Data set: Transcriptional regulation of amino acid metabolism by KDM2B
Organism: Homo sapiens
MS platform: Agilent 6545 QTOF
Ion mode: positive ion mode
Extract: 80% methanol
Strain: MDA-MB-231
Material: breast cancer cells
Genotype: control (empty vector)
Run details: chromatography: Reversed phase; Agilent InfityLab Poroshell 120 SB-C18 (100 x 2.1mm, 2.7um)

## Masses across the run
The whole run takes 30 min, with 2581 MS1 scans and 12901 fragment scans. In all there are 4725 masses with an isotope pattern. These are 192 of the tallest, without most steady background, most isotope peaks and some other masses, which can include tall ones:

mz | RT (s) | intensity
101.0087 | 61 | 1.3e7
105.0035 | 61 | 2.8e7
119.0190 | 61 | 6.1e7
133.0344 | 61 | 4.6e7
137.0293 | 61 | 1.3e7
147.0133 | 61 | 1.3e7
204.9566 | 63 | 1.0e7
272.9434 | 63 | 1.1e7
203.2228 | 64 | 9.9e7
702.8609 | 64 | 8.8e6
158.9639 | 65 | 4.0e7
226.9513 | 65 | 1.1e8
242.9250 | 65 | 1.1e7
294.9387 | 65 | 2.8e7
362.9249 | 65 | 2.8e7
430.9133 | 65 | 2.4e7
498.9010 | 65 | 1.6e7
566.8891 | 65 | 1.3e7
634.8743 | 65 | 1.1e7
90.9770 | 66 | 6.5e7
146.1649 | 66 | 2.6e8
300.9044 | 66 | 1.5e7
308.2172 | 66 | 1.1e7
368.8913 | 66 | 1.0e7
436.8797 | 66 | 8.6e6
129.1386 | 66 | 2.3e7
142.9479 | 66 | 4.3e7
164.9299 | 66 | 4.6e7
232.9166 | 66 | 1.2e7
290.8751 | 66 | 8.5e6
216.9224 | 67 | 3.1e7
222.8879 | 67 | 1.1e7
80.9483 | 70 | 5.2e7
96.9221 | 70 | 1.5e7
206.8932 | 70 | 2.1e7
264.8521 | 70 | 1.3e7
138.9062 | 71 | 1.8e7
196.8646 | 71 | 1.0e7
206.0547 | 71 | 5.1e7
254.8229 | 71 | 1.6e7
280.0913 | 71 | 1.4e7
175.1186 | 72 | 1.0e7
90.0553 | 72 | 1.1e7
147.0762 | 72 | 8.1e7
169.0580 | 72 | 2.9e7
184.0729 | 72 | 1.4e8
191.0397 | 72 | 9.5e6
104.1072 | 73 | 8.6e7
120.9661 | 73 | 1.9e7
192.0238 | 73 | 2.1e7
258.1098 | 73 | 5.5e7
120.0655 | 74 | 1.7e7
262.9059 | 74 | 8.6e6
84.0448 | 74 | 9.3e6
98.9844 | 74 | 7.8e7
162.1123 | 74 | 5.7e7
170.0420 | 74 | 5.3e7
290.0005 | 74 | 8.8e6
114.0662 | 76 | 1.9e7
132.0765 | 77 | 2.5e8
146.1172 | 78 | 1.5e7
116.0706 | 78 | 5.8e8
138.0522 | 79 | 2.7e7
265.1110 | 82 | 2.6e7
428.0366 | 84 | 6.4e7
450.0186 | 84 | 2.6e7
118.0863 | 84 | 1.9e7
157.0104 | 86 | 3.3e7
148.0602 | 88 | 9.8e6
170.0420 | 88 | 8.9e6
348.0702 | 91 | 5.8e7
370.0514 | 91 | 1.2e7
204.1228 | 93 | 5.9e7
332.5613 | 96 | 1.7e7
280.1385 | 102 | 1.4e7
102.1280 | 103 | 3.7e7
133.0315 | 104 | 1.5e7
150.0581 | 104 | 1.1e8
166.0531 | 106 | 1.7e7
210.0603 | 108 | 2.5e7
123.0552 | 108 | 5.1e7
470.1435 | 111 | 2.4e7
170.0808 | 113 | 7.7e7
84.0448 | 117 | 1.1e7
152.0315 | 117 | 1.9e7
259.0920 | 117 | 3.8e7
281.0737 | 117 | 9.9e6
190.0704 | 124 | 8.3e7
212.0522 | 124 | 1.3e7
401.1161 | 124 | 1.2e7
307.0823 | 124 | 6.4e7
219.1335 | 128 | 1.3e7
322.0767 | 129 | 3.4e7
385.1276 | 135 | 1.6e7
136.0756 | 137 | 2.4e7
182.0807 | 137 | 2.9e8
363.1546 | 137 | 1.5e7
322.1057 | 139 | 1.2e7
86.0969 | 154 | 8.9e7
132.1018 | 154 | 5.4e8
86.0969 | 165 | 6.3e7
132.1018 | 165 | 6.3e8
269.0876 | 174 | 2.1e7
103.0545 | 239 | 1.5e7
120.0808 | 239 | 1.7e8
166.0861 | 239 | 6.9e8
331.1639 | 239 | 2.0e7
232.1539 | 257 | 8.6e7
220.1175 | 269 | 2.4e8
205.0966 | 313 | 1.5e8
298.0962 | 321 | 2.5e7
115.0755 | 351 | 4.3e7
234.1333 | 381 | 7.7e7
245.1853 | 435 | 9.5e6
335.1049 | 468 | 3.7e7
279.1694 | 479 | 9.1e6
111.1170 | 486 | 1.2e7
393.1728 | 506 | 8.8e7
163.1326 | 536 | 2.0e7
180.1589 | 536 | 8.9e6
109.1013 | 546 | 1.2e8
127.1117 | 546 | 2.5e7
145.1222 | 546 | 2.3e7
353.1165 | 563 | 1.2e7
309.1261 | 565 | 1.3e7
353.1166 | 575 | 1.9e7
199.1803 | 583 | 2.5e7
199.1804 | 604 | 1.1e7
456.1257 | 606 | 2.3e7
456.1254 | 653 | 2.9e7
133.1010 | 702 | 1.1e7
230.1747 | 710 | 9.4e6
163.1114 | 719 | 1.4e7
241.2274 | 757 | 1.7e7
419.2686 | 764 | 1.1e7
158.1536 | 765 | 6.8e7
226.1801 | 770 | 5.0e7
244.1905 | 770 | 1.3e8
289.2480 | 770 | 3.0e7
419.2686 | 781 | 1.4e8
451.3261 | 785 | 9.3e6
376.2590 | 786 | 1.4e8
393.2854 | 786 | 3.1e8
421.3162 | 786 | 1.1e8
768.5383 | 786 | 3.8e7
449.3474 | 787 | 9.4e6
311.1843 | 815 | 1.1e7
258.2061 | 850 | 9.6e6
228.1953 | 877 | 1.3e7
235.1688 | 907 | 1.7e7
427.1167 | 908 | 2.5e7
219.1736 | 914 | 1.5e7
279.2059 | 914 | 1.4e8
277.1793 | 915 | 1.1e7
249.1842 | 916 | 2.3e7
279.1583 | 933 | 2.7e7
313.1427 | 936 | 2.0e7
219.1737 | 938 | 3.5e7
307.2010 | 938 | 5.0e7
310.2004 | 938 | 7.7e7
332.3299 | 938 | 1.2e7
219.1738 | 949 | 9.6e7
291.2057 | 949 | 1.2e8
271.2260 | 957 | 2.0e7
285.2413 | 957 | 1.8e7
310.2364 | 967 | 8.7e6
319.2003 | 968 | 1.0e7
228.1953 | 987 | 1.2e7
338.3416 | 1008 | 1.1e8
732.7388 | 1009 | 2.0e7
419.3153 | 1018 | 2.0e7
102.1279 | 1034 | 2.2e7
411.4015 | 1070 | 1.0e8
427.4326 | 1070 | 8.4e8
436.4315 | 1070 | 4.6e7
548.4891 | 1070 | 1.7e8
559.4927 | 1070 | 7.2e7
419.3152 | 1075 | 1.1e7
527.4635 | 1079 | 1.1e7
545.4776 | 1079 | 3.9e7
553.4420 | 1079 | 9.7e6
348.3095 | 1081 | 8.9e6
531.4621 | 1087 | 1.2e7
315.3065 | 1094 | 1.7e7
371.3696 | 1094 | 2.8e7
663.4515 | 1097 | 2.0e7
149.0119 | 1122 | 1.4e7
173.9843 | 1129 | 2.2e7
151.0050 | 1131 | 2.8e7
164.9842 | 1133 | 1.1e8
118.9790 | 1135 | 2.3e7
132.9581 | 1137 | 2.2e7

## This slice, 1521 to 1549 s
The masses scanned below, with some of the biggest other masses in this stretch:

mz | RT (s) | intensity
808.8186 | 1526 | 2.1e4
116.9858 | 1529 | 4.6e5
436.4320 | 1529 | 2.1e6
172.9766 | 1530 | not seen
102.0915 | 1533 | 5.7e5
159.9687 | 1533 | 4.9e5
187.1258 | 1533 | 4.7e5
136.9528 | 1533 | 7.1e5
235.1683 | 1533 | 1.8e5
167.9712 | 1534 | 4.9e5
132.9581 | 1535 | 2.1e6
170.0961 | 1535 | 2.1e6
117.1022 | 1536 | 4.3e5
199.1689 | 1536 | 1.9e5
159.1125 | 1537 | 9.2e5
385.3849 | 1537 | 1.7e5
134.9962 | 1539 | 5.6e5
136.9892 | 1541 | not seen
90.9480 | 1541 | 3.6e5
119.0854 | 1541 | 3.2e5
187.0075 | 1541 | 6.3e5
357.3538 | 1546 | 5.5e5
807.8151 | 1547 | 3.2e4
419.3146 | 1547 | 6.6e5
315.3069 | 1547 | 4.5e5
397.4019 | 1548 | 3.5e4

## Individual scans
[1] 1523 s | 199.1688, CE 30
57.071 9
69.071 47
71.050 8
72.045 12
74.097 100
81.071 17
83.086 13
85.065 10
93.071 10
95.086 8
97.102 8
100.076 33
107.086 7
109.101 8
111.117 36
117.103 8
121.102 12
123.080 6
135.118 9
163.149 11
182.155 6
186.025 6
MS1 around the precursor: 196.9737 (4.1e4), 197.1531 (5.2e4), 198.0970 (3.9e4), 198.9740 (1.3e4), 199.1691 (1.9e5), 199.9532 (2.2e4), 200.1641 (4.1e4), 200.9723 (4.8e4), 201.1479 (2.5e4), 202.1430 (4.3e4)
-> Ion C12H23O2+, likely [M+H]+ of C12H22O2; structure open.

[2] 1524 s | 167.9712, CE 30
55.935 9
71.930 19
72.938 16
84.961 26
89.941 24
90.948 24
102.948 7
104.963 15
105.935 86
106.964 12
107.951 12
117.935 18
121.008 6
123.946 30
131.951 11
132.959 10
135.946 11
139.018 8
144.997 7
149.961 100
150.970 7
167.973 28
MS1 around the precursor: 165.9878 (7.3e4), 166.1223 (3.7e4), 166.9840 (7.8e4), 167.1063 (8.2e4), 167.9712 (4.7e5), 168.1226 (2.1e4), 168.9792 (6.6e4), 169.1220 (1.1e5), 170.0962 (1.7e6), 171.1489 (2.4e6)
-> Likely inorganic or metal-containing ion.

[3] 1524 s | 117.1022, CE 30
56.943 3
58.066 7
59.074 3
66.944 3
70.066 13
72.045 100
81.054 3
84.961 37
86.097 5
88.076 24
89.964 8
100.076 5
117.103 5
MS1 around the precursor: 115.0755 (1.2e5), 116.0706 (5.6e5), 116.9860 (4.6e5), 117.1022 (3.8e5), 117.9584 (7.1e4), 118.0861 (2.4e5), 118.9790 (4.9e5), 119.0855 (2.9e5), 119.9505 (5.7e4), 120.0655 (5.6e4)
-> Ion C5H13N2O+, likely [M+H]+ of C5H12N2O; structure open. The spectrum may be mixed.
Ranked candidates for C5H12N2O [M+H]+:
  Tetramethylurea, CN(C)C(=O)N(C)C: 0.53
  3-amino-N,N-dimethylpropanamide, CN(C)C(=O)CCN: 0.03
  other: 0.44
Peak formulas, by exact mass:
  m/z 117.103 precursor
  m/z 100.076 C5H10NO+ (NH3 lost)
  m/z 88.076 C4H10NO+ (CH3N lost)
  m/z 72.045 C3H6NO+ (C2H7N lost)
  m/z 70.066 C4H8N+ (CH5NO lost)
  m/z 58.066 C3H8N+ (C2H5NO lost)

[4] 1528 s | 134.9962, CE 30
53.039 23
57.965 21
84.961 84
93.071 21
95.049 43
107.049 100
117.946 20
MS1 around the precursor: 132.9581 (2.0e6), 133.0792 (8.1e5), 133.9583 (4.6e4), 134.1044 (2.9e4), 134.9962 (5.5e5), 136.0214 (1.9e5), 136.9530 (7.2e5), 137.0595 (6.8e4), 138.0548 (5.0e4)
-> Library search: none. No formula scored well.

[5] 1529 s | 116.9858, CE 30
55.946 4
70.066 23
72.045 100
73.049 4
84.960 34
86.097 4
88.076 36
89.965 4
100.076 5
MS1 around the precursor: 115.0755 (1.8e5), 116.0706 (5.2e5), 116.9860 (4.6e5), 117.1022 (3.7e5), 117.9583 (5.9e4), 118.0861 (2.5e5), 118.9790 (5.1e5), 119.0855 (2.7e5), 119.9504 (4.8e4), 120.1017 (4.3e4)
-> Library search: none. No formula scored well. Losses from the precursor: CH4O to 84.960.

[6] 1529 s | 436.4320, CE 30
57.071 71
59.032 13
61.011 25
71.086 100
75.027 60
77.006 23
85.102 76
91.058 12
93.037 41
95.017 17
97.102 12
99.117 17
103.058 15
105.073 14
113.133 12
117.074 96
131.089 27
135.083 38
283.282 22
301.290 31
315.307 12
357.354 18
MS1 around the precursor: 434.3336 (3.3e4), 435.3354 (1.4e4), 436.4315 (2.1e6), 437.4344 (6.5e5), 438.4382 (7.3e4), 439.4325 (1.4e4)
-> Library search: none. No formula scored well. Low-mass fragments fit 113.133 C8H17+, 99.117 C7H15+, 97.102 C7H13+, 85.102 C6H13+, 71.086 C5H11+.

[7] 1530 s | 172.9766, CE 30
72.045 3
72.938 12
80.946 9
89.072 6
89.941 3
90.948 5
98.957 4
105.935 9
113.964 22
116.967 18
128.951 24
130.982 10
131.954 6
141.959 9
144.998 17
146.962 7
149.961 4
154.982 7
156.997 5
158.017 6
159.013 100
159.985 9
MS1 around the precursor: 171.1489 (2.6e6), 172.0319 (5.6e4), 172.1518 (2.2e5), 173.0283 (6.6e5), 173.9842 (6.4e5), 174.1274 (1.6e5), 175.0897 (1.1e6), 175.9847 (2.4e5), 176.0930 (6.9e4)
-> Likely inorganic or metal-containing ion.

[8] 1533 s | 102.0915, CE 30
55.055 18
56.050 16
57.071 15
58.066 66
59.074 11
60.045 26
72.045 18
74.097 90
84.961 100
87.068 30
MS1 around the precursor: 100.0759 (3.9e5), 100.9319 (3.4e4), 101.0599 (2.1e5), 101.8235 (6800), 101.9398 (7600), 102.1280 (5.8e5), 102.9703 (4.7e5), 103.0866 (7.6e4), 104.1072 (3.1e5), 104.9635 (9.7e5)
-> Ion formula probably C5H12NO+.
Peak formulas, by exact mass:
  m/z 74.097 C4H12N+ (CO lost)
  m/z 72.045 C3H6NO+ (C2H6 lost)
  m/z 60.045 C2H6NO+ (C3H6 lost)
  m/z 58.066 C3H8N+ (C2H4O lost)
  m/z 57.071 C4H9+ (CH3NO lost)
  m/z 56.050 C3H6N+ (C2H6O lost)
  m/z 55.055 C4H7+ (CH5NO lost)

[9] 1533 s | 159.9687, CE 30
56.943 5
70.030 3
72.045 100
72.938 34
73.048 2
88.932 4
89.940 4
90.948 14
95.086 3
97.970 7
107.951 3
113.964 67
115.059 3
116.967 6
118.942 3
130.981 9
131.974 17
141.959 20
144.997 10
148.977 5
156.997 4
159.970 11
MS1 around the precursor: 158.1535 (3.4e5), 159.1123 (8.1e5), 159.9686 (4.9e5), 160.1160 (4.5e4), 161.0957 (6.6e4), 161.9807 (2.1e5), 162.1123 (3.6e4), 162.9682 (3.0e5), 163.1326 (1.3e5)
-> Likely inorganic or metal-containing ion. A better scan would help confirm this.

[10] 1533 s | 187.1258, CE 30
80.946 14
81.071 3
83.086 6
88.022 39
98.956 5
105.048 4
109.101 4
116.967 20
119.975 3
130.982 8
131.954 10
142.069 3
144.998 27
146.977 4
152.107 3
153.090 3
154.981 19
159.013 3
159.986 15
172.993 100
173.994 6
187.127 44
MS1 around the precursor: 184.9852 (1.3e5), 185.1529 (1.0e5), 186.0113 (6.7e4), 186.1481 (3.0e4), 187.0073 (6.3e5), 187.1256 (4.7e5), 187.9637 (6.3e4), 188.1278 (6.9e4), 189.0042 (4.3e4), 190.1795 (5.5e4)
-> Ion C9H19N2S+, likely [M+H]+ of C9H18N2S; structure open. Much of the strong signal is not assigned to this ion. The spectrum may be mixed.

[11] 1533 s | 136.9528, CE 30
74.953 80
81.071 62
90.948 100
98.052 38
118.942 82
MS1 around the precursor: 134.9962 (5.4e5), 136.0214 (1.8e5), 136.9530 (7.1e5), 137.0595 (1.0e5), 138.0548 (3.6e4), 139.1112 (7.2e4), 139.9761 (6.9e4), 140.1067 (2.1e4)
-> Likely inorganic or metal-containing ion.

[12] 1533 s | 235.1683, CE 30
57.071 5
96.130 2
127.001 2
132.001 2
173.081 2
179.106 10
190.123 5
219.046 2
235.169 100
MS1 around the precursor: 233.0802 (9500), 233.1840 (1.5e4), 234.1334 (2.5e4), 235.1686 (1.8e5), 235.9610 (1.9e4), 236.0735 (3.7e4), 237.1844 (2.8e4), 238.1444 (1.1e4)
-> The ion is C15H23O2+. A better scan would help confirm this.

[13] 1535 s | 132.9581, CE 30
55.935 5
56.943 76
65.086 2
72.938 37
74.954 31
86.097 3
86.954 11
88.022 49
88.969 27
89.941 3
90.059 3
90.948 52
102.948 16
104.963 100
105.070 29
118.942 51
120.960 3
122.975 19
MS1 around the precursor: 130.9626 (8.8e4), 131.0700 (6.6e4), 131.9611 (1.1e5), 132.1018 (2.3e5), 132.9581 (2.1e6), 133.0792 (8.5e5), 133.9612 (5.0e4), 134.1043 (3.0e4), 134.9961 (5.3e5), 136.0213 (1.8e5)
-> Likely inorganic or metal-containing ion.

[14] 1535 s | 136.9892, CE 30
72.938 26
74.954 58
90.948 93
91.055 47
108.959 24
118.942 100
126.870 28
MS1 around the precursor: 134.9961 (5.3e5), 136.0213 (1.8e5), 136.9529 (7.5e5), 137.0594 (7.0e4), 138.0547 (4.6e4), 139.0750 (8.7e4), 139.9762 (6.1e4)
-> Likely inorganic or metal-containing ion.

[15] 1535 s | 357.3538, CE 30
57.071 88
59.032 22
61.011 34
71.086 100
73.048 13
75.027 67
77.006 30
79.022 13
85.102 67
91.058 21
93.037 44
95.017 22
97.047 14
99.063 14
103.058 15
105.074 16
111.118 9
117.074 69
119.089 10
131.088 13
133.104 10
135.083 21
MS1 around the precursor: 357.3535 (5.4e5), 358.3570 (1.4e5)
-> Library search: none. No formula scored well. Low-mass fragments fit 111.118 C8H15+, 85.102 C6H13+, 71.086 C5H11+.

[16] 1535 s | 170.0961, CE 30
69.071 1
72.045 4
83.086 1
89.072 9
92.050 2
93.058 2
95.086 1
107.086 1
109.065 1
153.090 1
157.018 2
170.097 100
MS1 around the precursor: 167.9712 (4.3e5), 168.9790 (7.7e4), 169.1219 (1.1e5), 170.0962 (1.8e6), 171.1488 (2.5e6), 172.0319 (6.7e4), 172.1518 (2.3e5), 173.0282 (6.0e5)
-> The ion is C12H12N+.

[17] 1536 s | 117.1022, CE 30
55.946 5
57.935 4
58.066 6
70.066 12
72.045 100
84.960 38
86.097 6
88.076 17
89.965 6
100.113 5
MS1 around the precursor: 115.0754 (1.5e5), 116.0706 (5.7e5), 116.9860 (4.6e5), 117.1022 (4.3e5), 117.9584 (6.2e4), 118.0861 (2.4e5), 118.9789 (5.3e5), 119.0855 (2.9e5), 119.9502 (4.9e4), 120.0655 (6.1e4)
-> Ion C5H13N2O+, likely [M+H]+ of C5H12N2O; structure open. The spectrum may be mixed.
Ranked candidates for C5H12N2O [M+H]+:
  Tetramethylurea, CN(C)C(=O)N(C)C: 0.53
  3-amino-N,N-dimethylpropanamide, CN(C)C(=O)CCN: 0.03
  other: 0.44
Peak formulas, by exact mass:
  m/z 88.076 C4H10NO+ (CH3N lost)
  m/z 72.045 C3H6NO+ (C2H7N lost)
  m/z 70.066 C4H8N+ (CH5NO lost)
  m/z 58.066 C3H8N+ (C2H5NO lost)

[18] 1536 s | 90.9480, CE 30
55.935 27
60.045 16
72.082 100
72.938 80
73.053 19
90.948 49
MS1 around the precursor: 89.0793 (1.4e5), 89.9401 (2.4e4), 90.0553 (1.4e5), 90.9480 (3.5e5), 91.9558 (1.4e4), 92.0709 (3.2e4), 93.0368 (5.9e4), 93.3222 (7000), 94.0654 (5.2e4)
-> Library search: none. No formula scored well. Losses from the precursor: H2O to 72.938.

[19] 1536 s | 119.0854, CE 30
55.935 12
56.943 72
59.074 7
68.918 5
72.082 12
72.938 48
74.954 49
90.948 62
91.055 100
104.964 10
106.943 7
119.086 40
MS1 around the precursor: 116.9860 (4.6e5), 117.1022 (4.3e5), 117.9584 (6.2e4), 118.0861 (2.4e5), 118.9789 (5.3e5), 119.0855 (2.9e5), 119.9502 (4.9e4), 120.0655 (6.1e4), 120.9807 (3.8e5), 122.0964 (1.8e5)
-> The ion is C9H11+. May be an in-source fragment. Much of the strong signal is not assigned to this ion. The spectrum may be mixed.

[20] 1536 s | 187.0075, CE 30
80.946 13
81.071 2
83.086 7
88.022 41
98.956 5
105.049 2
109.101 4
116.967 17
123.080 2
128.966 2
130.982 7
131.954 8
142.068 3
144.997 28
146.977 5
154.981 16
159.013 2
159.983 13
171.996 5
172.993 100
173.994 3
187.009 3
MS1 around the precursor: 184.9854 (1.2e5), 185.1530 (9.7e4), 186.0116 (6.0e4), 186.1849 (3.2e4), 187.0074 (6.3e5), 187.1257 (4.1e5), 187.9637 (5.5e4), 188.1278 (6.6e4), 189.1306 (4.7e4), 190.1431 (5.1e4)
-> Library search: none. No formula scored well. Losses from the precursor: CH4O to 154.981, C2H2O to 144.997.

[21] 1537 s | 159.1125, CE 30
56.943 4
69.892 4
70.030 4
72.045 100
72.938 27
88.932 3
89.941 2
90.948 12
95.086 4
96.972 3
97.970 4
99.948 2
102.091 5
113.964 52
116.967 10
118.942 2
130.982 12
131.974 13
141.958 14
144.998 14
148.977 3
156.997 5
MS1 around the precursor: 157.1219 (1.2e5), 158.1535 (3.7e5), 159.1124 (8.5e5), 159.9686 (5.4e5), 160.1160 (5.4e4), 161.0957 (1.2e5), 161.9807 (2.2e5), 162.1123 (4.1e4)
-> Ion C7H15N2O2+, likely [M+H]+ of C7H14N2O2; structure open.

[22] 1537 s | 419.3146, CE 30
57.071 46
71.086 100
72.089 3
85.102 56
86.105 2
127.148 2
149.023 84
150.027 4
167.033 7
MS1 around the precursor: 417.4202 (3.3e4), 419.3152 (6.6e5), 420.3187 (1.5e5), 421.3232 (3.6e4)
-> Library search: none. No formula scored well. Low-mass fragments fit 85.102 C6H13+, 71.086 C5H11+.

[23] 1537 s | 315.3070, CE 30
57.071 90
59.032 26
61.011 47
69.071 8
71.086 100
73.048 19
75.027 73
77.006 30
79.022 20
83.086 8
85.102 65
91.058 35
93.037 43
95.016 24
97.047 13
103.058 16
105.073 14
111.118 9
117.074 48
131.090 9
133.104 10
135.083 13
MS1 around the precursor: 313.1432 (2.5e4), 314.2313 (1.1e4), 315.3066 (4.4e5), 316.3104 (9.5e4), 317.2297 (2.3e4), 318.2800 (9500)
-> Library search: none. No formula scored well. Low-mass fragments fit 111.118 C8H15+, 85.102 C6H13+, 83.086 C6H11+, 71.086 C5H11+, 69.071 C5H9+.

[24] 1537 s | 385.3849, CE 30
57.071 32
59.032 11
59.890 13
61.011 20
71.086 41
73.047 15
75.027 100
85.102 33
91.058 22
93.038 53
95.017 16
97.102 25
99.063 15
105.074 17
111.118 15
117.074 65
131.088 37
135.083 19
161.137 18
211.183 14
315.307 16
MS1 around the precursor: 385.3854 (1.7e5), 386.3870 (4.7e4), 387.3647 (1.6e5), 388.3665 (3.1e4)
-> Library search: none. No formula scored well. Low-mass fragments fit 111.118 C8H15+, 97.102 C7H13+, 85.102 C6H13+, 71.086 C5H11+.

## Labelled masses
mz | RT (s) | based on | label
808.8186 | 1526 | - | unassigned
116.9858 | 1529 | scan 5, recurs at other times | unassigned (perhaps background, or a peak's tail)
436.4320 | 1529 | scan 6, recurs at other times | unassigned (perhaps background, or a peak's tail)
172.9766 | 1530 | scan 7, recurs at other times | probably an inorganic or metal-containing ion (not in the survey scan, so doubtful) (perhaps background, or a peak's tail)
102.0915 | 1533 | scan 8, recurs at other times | tentatively C5H12NO+ (perhaps background, or a peak's tail)
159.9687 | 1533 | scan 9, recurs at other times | probably an inorganic or metal-containing ion (perhaps background, or a peak's tail)
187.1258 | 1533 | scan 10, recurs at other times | probably C9H18N2S [M+H]+ (the spectrum may be mixed) (perhaps background, or a peak's tail)
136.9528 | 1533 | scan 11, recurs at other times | probably an inorganic or metal-containing ion (perhaps background, or a peak's tail)
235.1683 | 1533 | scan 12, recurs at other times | probably C15H23O2+ (perhaps background, or a peak's tail)
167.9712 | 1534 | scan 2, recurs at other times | probably an inorganic or metal-containing ion (perhaps background, or a peak's tail)
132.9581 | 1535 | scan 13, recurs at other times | probably an inorganic or metal-containing ion (perhaps background, or a peak's tail)
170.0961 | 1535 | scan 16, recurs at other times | probably C12H12N+ (perhaps background, or a peak's tail)
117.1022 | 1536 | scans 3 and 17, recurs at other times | probably C5H12N2O [M+H]+ (the spectrum may be mixed) (perhaps background, or a peak's tail)
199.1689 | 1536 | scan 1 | probably C12H22O2 [M+H]+
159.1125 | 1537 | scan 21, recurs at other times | probably C7H14N2O2 [M+H]+ (perhaps background, or a peak's tail)
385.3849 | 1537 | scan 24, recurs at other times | unassigned (perhaps background, or a peak's tail)
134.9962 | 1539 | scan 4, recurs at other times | unassigned (perhaps background, or a peak's tail)
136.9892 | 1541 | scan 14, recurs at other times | probably an inorganic or metal-containing ion (not in the survey scan, so doubtful) (perhaps background, or a peak's tail)
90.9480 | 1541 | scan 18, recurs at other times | unassigned (perhaps background, or a peak's tail)
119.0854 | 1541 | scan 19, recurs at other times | probably C9H11+ (the spectrum may be mixed) (perhaps background, or a peak's tail)
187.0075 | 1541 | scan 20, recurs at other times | unassigned (perhaps background, or a peak's tail)
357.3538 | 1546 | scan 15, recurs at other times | unassigned (perhaps background, or a peak's tail)
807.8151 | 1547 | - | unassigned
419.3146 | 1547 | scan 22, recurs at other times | unassigned (perhaps background, or a peak's tail)
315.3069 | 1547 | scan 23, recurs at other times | unassigned (perhaps background, or a peak's tail)
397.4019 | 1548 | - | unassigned